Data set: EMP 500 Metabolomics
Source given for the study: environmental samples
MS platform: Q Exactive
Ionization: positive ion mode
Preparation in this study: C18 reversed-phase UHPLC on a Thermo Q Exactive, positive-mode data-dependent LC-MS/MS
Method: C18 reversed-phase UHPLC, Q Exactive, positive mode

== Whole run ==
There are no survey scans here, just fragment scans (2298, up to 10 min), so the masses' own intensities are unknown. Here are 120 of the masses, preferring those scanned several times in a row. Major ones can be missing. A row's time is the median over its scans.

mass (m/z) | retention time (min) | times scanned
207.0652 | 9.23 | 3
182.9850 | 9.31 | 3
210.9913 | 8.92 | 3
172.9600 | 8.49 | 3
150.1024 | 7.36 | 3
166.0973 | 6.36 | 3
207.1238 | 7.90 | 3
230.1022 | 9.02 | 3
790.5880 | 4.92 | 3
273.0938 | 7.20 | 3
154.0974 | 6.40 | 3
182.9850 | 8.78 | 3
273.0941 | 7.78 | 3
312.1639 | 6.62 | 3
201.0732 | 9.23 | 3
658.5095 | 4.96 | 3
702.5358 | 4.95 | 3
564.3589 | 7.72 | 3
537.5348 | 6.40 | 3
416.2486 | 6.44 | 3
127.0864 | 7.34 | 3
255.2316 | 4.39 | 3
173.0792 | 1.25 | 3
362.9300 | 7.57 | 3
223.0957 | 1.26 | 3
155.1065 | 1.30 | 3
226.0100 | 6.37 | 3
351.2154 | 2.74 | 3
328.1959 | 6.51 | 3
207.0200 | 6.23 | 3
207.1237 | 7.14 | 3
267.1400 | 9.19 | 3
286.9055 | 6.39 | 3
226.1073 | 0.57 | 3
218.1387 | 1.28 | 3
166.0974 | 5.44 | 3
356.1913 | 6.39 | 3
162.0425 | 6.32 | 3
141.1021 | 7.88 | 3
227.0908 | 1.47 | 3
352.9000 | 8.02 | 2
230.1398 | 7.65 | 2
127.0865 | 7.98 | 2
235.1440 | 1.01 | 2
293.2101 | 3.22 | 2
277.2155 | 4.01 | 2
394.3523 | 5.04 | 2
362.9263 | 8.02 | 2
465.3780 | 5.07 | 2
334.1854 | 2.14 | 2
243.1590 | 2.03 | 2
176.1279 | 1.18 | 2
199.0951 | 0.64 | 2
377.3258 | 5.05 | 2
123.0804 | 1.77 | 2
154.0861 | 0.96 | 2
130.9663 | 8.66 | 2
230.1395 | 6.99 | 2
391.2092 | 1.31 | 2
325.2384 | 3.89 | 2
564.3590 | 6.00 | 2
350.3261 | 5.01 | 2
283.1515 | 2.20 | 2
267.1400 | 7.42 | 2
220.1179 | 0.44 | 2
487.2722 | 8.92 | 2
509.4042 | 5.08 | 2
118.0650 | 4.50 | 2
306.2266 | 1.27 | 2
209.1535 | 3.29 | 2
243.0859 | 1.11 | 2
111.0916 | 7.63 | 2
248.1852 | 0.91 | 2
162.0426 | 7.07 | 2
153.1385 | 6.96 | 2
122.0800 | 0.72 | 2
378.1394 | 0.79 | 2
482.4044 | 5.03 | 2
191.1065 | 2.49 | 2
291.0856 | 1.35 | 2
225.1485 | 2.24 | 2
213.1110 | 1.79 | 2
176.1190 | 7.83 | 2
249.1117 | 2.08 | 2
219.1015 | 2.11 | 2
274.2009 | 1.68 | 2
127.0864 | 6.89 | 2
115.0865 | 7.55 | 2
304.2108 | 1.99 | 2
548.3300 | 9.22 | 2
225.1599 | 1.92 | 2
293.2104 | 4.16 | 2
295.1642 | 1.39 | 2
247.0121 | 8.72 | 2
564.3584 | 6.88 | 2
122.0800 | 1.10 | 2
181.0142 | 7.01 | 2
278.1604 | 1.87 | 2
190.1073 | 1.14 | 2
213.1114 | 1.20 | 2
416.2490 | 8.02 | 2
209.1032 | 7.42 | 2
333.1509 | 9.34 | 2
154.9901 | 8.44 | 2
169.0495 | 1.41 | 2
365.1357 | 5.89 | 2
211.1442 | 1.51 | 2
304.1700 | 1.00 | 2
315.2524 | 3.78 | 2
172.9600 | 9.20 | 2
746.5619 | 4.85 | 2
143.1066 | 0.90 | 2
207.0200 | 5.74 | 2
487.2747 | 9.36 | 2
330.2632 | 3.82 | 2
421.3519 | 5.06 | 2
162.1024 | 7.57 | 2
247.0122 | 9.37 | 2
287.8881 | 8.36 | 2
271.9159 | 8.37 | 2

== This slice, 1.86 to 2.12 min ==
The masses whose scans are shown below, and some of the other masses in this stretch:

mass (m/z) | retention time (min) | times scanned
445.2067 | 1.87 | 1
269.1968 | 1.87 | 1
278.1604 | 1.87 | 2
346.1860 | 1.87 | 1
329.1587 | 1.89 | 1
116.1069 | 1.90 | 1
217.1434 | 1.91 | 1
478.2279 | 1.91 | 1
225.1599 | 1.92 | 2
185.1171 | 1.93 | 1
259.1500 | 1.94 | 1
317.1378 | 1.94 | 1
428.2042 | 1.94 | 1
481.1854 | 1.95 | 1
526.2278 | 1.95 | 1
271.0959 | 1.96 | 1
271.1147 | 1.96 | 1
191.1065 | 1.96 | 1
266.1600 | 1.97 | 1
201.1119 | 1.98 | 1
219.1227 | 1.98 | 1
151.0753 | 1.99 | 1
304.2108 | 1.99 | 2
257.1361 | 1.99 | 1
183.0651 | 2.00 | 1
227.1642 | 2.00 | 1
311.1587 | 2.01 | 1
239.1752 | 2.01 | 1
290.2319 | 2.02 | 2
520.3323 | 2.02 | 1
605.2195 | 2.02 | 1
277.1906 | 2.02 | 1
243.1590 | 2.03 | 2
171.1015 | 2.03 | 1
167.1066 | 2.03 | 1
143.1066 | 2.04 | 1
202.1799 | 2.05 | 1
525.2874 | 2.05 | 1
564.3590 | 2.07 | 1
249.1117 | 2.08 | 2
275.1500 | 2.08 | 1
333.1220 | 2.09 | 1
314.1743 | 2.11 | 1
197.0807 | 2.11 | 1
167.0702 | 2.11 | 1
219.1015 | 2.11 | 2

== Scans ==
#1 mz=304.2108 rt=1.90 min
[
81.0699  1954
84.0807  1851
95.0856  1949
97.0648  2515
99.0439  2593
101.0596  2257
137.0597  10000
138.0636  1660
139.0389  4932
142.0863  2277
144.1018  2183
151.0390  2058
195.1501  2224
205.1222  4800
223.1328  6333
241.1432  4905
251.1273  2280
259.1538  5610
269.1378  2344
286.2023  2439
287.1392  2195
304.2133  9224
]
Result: C15H30NO5+ fits the precursor's mass; [M+H]+ of C15H29NO5. Structure not assigned.
Peaks: 304.2133 = C15H30NO5+ (precursor); 286.2023 = C15H28NO4+ loss of H2O; 259.1538 = C13H23O5+ loss of C2H7N; 241.1432 = C13H21O4+; 223.1328 = C13H19O3+; 205.1222 = C13H17O2+; 151.0390 = C8H7O3+; 144.1018 = C7H14NO2+; 142.0863 = C7H12NO2+; 139.0389 = C7H7O3+; 137.0597 = C8H9O2+; 101.0596 = C5H9O2+; 99.0439 = C5H7O2+; 97.0648 = C6H9O+; 95.0856 = C7H11+; 84.0807 = C5H10N+; 81.0699 = C6H9+

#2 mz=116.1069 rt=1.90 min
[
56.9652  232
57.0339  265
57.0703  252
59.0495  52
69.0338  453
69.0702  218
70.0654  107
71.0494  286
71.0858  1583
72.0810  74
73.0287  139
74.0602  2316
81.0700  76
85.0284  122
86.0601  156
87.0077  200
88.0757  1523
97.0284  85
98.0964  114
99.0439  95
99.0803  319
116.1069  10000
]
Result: Ion formula C6H14NO+; adduct and structure open. Confidence 1.00. Likely class: Fatty Acyls.
Peaks: 116.1069 = C6H14NO+ (precursor); 99.0803 = C6H11O+ loss of NH3; 98.0964 = C6H12N+ loss of H2O; 88.0757 = C4H10NO+ loss of C2H4; 86.0601 = C4H8NO+ loss of C2H6; 74.0602 = C3H8NO+ loss of C3H6; 71.0858 = C5H11+ loss of CH3NO; 71.0494 = C4H7O+ loss of C2H7N; 70.0654 = C4H8N+ loss of C2H6O; 69.0702 = C5H9+ loss of CH5NO; 57.0703 = C4H9+ loss of C2H5NO; 57.0339 = C3H5O+ loss of C3H9N

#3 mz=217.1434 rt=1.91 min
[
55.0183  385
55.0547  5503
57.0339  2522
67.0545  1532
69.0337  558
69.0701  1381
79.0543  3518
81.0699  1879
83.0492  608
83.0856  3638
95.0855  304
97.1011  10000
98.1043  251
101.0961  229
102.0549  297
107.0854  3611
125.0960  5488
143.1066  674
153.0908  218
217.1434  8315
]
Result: Tentatively the lipid MG 8:0;O (C11H22O5, [M+H-H2O]+). Confidence 0.78.
Peaks: 217.1434 = C11H21O4+ (precursor); 143.1066 = C8H15O2+ loss of C3H6O2; 125.0960 = C8H13O+ loss of C3H8O3; 107.0854 = C8H11+; 97.1011 = C7H13+; 83.0856 = C6H11+; 83.0492 = C5H7O+; 81.0699 = C6H9+; 79.0543 = C6H7+; 69.0701 = C5H9+; 69.0337 = C4H5O+; 67.0545 = C5H7+; 57.0339 = C3H5O+; 55.0547 = C4H7+

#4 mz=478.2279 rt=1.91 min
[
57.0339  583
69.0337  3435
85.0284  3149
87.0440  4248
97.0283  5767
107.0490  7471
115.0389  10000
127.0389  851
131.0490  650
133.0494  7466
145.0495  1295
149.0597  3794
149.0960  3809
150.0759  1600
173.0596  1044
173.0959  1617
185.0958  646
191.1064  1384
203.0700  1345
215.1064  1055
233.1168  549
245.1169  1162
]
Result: C21H32O11, [M+NH4]+, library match (level 2). SMILES CC(CCc1ccc(O)cc1)OC1OC(COC2OCC(O)(CO)C2O)C(O)C(O)C1O No standard was run, so an isomer is possible. Compound class: Lipids and lipid-like molecules / Fatty Acyls.
Peaks: 245.1169 = C15H17O3+; 233.1168 = C14H17O3+; 215.1064 = C14H15O2+; 203.0700 = C12H11O3+; 191.1064 = C12H15O2+; 185.0958 = C13H13O+; 173.0959 = C12H13O+; 173.0596 = C11H9O2+; 150.0759 = C5H12NO4+; 149.0960 = C10H13O+; 149.0597 = C9H9O2+; 145.0495 = C6H9O4+; 133.0494 = C5H9O4+; 131.0490 = C9H7O+; 127.0389 = C6H7O3+; 115.0389 = C5H7O3+; 107.0490 = C7H7O+; 97.0283 = C5H5O2+; 87.0440 = C4H7O2+; 85.0284 = C4H5O2+; 69.0337 = C4H5O+; 57.0339 = C3H5O+

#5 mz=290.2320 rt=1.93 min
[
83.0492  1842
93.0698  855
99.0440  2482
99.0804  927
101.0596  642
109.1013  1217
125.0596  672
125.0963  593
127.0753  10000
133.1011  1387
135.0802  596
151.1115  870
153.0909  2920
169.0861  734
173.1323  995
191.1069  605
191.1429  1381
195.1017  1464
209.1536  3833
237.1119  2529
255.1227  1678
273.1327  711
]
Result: Tentative composition C15H32NO4+. Confidence 0.74.
Peaks: 209.1536 = C13H21O2+; 191.1429 = C13H19O+; 173.1323 = C13H17+; 153.0909 = C9H13O2+; 151.1115 = C10H15O+; 135.0802 = C9H11O+; 133.1011 = C10H13+; 127.0753 = C7H11O2+; 125.0963 = C8H13O+; 125.0596 = C7H9O2+; 109.1013 = C8H13+; 101.0596 = C5H9O2+; 99.0804 = C6H11O+; 99.0440 = C5H7O2+; 93.0698 = C7H9+; 83.0492 = C5H7O+

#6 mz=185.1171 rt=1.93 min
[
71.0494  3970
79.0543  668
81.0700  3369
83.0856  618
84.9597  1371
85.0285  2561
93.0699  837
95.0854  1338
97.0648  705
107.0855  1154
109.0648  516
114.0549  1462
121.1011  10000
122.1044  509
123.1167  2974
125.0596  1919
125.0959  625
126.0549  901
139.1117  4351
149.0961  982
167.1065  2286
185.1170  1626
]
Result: Likely formula C10H16O3 ([M+H]+, ion C10H17O3+). Confidence 0.83.
Peaks: 185.1170 = C10H17O3+ (precursor); 167.1065 = C10H15O2+ loss of H2O; 149.0961 = C10H13O+ loss of 2 H2O; 139.1117 = C9H15O+ loss of CH2O2; 125.0959 = C8H13O+ loss of C2H4O2; 125.0596 = C7H9O2+ loss of C3H8O; 123.1167 = C9H15+ loss of CH2O3; 121.1011 = C9H13+ loss of CH2O2 + H2O; 109.0648 = C7H9O+ loss of C3H8O2; 107.0855 = C8H11+ loss of C2H6O3; 97.0648 = C6H9O+ loss of C4H8O2; 95.0854 = C7H11+ loss of C3H6O3; 93.0699 = C7H9+ loss of C3H8O3; 85.0285 = C4H5O2+; 83.0856 = C6H11+; 81.0700 = C6H9+; 79.0543 = C6H7+; 71.0494 = C4H7O+

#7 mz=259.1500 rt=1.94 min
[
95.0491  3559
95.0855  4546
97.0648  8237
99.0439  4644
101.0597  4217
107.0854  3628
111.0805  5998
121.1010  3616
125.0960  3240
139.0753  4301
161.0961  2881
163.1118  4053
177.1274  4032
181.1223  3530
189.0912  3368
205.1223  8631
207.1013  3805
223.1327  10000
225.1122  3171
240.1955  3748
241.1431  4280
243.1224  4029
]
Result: Small ions: 121.1010 C9H13+, 107.0854 C8H11+, 95.0855 C7H11+. Formula: undetermined. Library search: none.

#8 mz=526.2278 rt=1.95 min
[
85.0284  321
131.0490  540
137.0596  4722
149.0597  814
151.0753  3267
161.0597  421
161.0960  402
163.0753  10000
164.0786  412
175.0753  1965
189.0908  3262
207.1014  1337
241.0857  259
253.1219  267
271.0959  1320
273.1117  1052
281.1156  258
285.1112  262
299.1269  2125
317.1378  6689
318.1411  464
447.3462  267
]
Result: Likely formula C25H32O11 ([M+NH4]+, ion C25H36NO11+). Confidence 0.99. Likely class: 2-arylbenzofuran flavonoids.
Possible structures for C25H32O11 [M+NH4]+ (probability): 0.07 4,7'-Epoxy-3'-methoxy-4',5,9,9'-lignanetetrol 9'-glucoside, COc1cc(C2Oc3c(O)cc(CCCO)cc3C2COC2OC(CO)C(O)C(O)C2O)ccc1O; 0.04 COc1cc(CCCO)cc2c1OC(c1ccc(O)c(O)c1)C2COC1OC(CO)C(O)C(O)C1O (in silico); 0.04 COc1cc(C2Oc3cc(CCCO)c(OC4OC(CO)C(O)C(O)C4O)cc3C2CO)ccc1O; 0.85 not listed
Peaks: 317.1378 = C18H21O5+; 299.1269 = C18H19O4+; 273.1117 = C16H17O4+; 271.0959 = C16H15O4+; 207.1014 = C12H15O3+; 189.0908 = C12H13O2+; 175.0753 = C11H11O2+; 163.0753 = C10H11O2+; 161.0960 = C11H13O+; 161.0597 = C10H9O2+; 151.0753 = C9H11O2+; 149.0597 = C9H9O2+; 137.0596 = C8H9O2+; 131.0490 = C9H7O+

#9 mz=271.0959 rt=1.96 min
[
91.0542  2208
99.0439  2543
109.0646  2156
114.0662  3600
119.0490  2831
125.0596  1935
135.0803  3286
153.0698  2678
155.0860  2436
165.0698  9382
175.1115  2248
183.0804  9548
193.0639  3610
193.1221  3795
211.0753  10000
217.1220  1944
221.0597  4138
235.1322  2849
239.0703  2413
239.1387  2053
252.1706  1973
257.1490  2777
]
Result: Losses from the precursor: CH4O to 239.0703, C2H4O2 to 211.0753. Small ions: 155.0860 C12H11+, 125.0596 C7H9O2+, 114.0662 C4H8N3O+, 91.0542 C7H7+. Formula: undetermined. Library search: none.

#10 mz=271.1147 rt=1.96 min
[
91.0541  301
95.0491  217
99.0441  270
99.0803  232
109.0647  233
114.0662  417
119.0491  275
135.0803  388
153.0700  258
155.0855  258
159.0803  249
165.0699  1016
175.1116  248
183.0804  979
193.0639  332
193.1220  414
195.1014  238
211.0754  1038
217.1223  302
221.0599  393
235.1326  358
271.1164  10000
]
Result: Ion formula C11H20NaO6+; adduct and structure open. This ion alone may not settle the call.

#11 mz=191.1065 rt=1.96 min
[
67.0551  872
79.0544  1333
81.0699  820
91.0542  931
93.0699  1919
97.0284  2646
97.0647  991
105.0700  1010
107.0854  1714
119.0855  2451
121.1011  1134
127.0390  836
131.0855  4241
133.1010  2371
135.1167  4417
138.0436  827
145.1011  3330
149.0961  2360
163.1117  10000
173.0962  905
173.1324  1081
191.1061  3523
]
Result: Ion formula C12H15O2+; adduct and structure open. Confidence 0.99.
Peaks: 191.1061 = C12H15O2+ (precursor); 173.0962 = C12H13O+ loss of H2O; 163.1117 = C11H15O+ loss of CO; 149.0961 = C10H13O+ loss of C2H2O; 145.1011 = C11H13+ loss of CH2O2; 135.1167 = C10H15+ loss of C2O2; 133.1010 = C10H13+ loss of C2H2O2; 131.0855 = C10H11+ loss of C2H4O2; 121.1011 = C9H13+ loss of C3H2O2; 119.0855 = C9H11+ loss of C3H4O2; 107.0854 = C8H11+ loss of C4H4O2; 105.0700 = C8H9+ loss of C4H6O2; 97.0647 = C6H9O+ loss of C6H6O; 97.0284 = C5H5O2+ loss of C7H10; 93.0699 = C7H9+ loss of C5H6O2; 91.0542 = C7H7+; 81.0699 = C6H9+; 79.0544 = C6H7+; 67.0551 = C5H7+

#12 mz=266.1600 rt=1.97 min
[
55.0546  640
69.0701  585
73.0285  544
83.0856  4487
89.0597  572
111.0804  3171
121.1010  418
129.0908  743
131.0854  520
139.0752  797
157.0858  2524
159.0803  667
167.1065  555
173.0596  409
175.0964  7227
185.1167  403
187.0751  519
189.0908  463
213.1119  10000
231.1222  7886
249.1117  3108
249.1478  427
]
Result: Tentatively the lipid MG 8:1;O2 (C11H20O6, [M+NH4]+). Confidence 0.77.
Peaks: 231.1222 = C11H19O5+ loss of H2O + NH3; 213.1119 = C11H17O4+ loss of 2 H2O + NH3; 185.1167 = C10H17O3+; 175.0964 = C8H15O4+ loss of C3H9NO2; 167.1065 = C10H15O2+; 157.0858 = C8H13O3+; 139.0752 = C8H11O2+; 131.0854 = C10H11+; 129.0908 = C7H13O2+; 121.1010 = C9H13+; 111.0804 = C7H11O+; 89.0597 = C4H9O2+; 83.0856 = C6H11+; 73.0285 = C3H5O2+; 69.0701 = C5H9+; 55.0546 = C4H7+

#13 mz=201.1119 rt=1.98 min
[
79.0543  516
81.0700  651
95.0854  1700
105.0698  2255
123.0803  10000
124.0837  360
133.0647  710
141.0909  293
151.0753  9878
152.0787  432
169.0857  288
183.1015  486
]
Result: Ion formula C10H17O4+; adduct and structure open. Confidence 1.00.
Peaks: 183.1015 = C10H15O3+ loss of H2O; 151.0753 = C9H11O2+; 133.0647 = C9H9O+; 123.0803 = C8H11O+ loss of C2H6O3; 105.0698 = C8H9+; 95.0854 = C7H11+; 81.0700 = C6H9+; 79.0543 = C6H7+

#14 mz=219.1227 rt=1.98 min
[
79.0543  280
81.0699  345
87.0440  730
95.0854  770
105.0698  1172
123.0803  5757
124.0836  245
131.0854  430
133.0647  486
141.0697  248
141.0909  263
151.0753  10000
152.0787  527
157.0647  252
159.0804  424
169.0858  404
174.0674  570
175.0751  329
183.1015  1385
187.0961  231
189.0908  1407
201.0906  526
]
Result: Likely formula C10H18O5 ([M+H]+, ion C10H19O5+). Confidence 1.00.
Peaks: 183.1015 = C10H15O3+ loss of 2 H2O; 169.0858 = C9H13O3+; 151.0753 = C9H11O2+; 133.0647 = C9H9O+; 123.0803 = C8H11O+; 105.0698 = C8H9+; 95.0854 = C7H11+; 87.0440 = C4H7O2+

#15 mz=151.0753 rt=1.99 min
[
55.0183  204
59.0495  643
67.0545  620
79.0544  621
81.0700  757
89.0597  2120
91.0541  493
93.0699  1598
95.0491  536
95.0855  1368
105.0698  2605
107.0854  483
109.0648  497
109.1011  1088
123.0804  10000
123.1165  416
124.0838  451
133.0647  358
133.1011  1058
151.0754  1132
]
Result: Ion formula C9H11O2+; adduct and structure open. Confidence 1.00.
Peaks: 151.0754 = C9H11O2+ (precursor); 123.0804 = C8H11O+ loss of CO; 109.0648 = C7H9O+ loss of C2H2O; 107.0854 = C8H11+ loss of CO2; 105.0698 = C8H9+ loss of CH2O2; 95.0855 = C7H11+ loss of C2O2; 95.0491 = C6H7O+ loss of C3H4O; 93.0699 = C7H9+ loss of C2H2O2; 91.0541 = C7H7+ loss of C2H4O2; 81.0700 = C6H9+ loss of C3H2O2; 79.0544 = C6H7+ loss of C3H4O2; 67.0545 = C5H7+ loss of C4H4O2; 59.0495 = C3H7O+ loss of C6H4O

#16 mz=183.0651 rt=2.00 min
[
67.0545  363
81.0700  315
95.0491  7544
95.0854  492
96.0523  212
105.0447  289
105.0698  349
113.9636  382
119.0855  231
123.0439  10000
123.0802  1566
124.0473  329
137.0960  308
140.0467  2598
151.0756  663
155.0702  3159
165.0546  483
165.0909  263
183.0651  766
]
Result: Likely formula C9H10O4 ([M+H]+, ion C9H11O4+). Confidence 0.96.
Possible structures for C9H10O4 [M+H]+ (probability): 0.29 Syringaldehyde, COc1cc(C=O)cc(OC)c1O; 0.03 5-hydroxy-2,4-dimethoxybenzaldehyde, COc1cc(OC)c(C=O)cc1O; 0.03 4-hydroxy-2,5-dimethoxybenzaldehyde, COc1cc(C=O)c(OC)cc1O; 0.65 not listed
Peaks: 183.0651 = C9H11O4+ (precursor); 165.0546 = C9H9O3+ loss of H2O; 155.0702 = C8H11O3+ loss of CO; 140.0467 = C7H8O3+•; 123.0439 = C7H7O2+ loss of C2H4O2; 95.0854 = C7H11+ loss of C2O4; 95.0491 = C6H7O+ loss of C3H4O3

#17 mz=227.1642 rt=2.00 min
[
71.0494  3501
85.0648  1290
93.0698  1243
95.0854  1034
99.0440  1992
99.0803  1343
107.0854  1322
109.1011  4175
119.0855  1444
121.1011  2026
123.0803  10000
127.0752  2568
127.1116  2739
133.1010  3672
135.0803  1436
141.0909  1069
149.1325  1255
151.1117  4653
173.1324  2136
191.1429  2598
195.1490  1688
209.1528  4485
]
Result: Level 3: related to the [M+H]+ ion of 7-methylidene-10-oxo-4-propan-2-ylundec-5-enoic acid, C=C(C=CC(CCC(=O)O)C(C)C)CCC(C)=O, with -C2H2 (-26.0157 Da). Likely C13H22O3, observed as [M+H]+. The link is tentative.
Peaks: 209.1528 = C13H21O2+ loss of H2O; 191.1429 = C13H19O+ loss of 2 H2O; 173.1324 = C13H17+ loss of 3 H2O; 151.1117 = C10H15O+ loss of C3H8O2; 149.1325 = C11H17+ loss of C2H6O3; 141.0909 = C8H13O2+ loss of C5H10O; 133.1010 = C10H13+; 127.1116 = C8H15O+; 127.0752 = C7H11O2+; 123.0803 = C8H11O+; 121.1011 = C9H13+; 119.0855 = C9H11+; 109.1011 = C8H13+; 107.0854 = C8H11+; 99.0440 = C5H7O2+; 95.0854 = C7H11+; 93.0698 = C7H9+; 85.0648 = C5H9O+; 71.0494 = C4H7O+

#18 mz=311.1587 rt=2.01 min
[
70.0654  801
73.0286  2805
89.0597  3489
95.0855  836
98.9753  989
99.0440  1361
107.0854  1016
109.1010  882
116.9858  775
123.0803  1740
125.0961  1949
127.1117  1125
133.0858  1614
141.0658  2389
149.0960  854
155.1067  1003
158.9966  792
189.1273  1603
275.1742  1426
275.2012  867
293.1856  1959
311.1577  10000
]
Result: Ranked ion formulas (unconfirmed): C15H23N2O5+, score 0.63. If right, neutral C15H22N2O5, [M+H]+. If C15H23N2O5+: assigned ions: 189.1273 C13H17O+, 155.1067 C9H15O2+, 149.0960 C10H13O+, 141.0658 C6H9N2O2+, 133.0858 C6H13O3+, 127.1117 C8H15O+, 125.0961 C8H13O+, 123.0803 C8H11O+, 109.1010 C8H13+, 107.0854 C8H11+, 99.0440 C5H7O2+, 95.0855 C7H11+, 89.0597 C4H9O2+, 73.0286 C3H5O2+, 70.0654 C4H8N+. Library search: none.

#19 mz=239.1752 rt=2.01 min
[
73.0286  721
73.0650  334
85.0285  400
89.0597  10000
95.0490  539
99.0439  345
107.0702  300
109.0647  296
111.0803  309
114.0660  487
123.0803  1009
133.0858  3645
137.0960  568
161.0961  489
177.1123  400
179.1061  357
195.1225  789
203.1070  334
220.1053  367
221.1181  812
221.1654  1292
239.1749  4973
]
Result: Ion formula C13H23N2O2+; adduct and structure open. Confidence 0.98.
Peaks: 239.1749 = C13H23N2O2+ (precursor); 221.1654 = C13H21N2O+ loss of H2O; 161.0961 = C11H13O+; 137.0960 = C9H13O+; 123.0803 = C8H11O+; 95.0490 = C6H7O+; 73.0286 = C3H5O2+

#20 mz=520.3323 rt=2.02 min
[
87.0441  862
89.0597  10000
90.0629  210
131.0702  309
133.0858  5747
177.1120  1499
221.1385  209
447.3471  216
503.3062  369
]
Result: Neutral formula C22H46O12 ([M+NH4]+); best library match undecaethylene glycol, SMILES OCCOCCOCCOCCOCCOCCOCCOCCOCCOCCOCCO. (Organic oxygen compounds > Organooxygen compounds).
Peaks: 503.3062 = C22H47O12+ loss of NH3; 221.1385 = C10H21O5+ (*CCOCCOCCOCCOCCO); 177.1120 = C8H17O4+ (*CCOCCOCCOCCO); 133.0858 = C6H13O3+ (*CCOCCOCCO); 131.0702 = C6H11O3+; 89.0597 = C4H9O2+ (*CCOCCO); 87.0441 = C4H7O2+

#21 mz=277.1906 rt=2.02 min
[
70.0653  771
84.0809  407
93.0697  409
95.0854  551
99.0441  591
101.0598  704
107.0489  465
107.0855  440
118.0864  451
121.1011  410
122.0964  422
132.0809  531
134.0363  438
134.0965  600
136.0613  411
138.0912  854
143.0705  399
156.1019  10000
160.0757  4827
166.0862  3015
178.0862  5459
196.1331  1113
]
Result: Best formula C16H24N2O2 as [M+H]+; not identified further.
Peaks: 196.1331 = C11H18NO2+ loss of C5H7N; 178.0862 = C10H12NO2+ loss of C6H13N; 166.0862 = C9H12NO2+; 160.0757 = C10H10NO+; 156.1019 = C8H14NO2+; 138.0912 = C8H12NO+; 134.0965 = C9H12N+; 132.0809 = C9H10N+; 122.0964 = C8H12N+; 121.1011 = C9H13+; 118.0864 = C5H12NO2+; 107.0855 = C8H11+; 107.0489 = C7H7O+; 101.0598 = C5H9O2+; 99.0441 = C5H7O2+; 95.0854 = C7H11+; 93.0697 = C7H9+; 84.0809 = C5H10N+; 70.0653 = C4H8N+

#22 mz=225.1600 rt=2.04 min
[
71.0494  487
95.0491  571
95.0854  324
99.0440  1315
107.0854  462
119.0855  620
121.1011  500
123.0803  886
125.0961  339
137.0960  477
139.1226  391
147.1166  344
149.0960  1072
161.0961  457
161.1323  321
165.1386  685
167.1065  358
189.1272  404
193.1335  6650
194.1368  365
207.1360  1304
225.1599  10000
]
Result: Likely formula C12H20N2O2 ([M+H]+, ion C12H21N2O2+). A better scan would help confirm this. Confidence 0.83.
Possible structures for C12H20N2O2 [M+H]+ (probability): 0.28 8-(1-methylimidazol-2-yl)octanoic acid, Cn1ccnc1CCCCCCCC(=O)O; 0.03 9-(1H-imidazol-2-yl)nonanoic acid, O=C(O)CCCCCCCCc1ncc[nH]1; 0.69 not listed
Peaks: 225.1599 = C12H21N2O2+ (precursor); 193.1335 = C11H17N2O+ loss of CH4O; 167.1065 = C10H15O2+ loss of C2H6N2; 165.1386 = C10H17N2+ loss of C2H4O2; 161.0961 = C11H13O+; 149.0960 = C10H13O+ loss of C2H8N2O; 147.1166 = C11H15+ loss of CH6N2O2; 139.1226 = C8H15N2+ loss of C4H6O2; 137.0960 = C9H13O+ loss of C3H8N2O; 125.0961 = C8H13O+; 123.0803 = C8H11O+; 121.1011 = C9H13+; 119.0855 = C9H11+; 107.0854 = C8H11+; 99.0440 = C5H7O2+; 95.0854 = C7H11+; 95.0491 = C6H7O+; 71.0494 = C4H7O+

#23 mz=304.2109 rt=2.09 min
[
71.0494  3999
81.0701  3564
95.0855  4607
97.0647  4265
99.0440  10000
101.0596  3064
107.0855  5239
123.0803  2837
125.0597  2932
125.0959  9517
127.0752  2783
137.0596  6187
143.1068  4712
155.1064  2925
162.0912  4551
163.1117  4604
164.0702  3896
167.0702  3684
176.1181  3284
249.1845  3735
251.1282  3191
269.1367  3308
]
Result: Tentatively the lipid CAR 8:0;O (C15H29NO5, [M+H]+). A better scan would help confirm this. Confidence 0.63.
Peaks: 167.0702 = C9H11O3+; 164.0702 = C9H10NO2+; 163.1117 = C11H15O+; 162.0912 = C10H12NO+; 155.1064 = C9H15O2+; 143.1068 = C8H15O2+; 137.0596 = C8H9O2+; 127.0752 = C7H11O2+; 125.0959 = C8H13O+; 125.0597 = C7H9O2+; 123.0803 = C8H11O+; 107.0855 = C8H11+; 101.0596 = C5H9O2+; 99.0440 = C5H7O2+; 97.0647 = C6H9O+; 95.0855 = C7H11+; 81.0701 = C6H9+; 71.0494 = C4H7O+

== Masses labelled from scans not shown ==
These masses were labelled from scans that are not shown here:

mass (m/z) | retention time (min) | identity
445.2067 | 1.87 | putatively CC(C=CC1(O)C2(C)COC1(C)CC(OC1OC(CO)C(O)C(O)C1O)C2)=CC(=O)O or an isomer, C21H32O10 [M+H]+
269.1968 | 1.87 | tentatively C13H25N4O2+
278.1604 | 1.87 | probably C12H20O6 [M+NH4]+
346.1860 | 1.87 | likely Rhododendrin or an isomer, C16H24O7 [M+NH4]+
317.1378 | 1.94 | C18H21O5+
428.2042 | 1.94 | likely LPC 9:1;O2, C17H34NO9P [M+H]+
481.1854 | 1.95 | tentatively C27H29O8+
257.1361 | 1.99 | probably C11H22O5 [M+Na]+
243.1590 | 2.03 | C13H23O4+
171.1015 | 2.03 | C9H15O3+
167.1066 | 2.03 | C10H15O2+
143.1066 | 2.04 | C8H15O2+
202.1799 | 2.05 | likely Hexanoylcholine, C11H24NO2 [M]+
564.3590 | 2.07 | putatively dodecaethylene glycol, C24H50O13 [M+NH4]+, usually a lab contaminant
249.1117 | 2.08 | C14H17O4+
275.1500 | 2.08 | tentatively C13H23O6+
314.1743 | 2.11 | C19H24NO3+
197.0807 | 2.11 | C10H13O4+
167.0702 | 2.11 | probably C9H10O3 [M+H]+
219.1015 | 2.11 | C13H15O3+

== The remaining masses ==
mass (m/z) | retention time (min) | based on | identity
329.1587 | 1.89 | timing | probably [M+H]+ of the molecule that gives 346.1860 (likely Rhododendrin or an isomer)
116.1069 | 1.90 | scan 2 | C6H14NO+
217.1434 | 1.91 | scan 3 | tentatively MG 8:0;O, C11H22O5 [M+H-H2O]+
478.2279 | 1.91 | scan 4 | putatively CC(CCc1ccc(O)cc1)OC1OC(COC2OCC(O)(CO)C2O)C(O)C(O)C1O or an isomer, C21H32O11 [M+NH4]+
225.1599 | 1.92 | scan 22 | probably C12H20N2O2 [M+H]+
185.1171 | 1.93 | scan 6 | probably C10H16O3 [M+H]+
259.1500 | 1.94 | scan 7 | not assigned
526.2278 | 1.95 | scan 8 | probably C25H32O11 [M+NH4]+
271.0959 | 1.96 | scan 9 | not assigned
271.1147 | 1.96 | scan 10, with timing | probably [M+Na]+ of the molecule that gives 266.1600 (tentatively MG 8:1;O2)
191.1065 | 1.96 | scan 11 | C12H15O2+
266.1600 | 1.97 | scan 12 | tentatively MG 8:1;O2, C11H20O6 [M+NH4]+
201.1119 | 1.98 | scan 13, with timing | probably [M+H-H2O]+ of the molecule that gives 219.1227 (C10H18O5)
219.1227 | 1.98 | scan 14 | probably C10H18O5 [M+H]+
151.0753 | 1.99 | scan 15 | C9H11O2+
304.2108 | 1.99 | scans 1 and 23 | tentatively CAR 8:0;O, C15H29NO5 [M+H]+
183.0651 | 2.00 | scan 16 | probably C9H10O4 [M+H]+
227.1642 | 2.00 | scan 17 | probably C13H22O3 [M+H]+
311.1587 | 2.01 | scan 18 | not assigned
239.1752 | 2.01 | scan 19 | C13H23N2O2+
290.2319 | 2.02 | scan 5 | tentatively C15H32NO4+
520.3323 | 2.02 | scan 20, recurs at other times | putatively undecaethylene glycol, C22H46O12 [M+NH4]+, usually a lab contaminant (perhaps background, or a peak's tail)
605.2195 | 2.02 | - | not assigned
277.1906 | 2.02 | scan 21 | probably C16H24N2O2 [M+H]+
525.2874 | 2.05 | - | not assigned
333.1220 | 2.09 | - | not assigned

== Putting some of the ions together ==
- At 1.87 min, 2 masses probably come from one molecule, likely Rhododendrin or an isomer (C16H24O7): 346.1860 [M+NH4]+ and 329.1587 [M+H]+.
- At 1.97 min, 2 masses probably come from one molecule, tentatively MG 8:1;O2 (C11H20O6): 266.1600 [M+NH4]+ and 271.1147 [M+Na]+.
- At 1.98 min, 2 masses probably come from one molecule, C10H18O5: 219.1227 [M+H]+ and 201.1119 [M+H-H2O]+.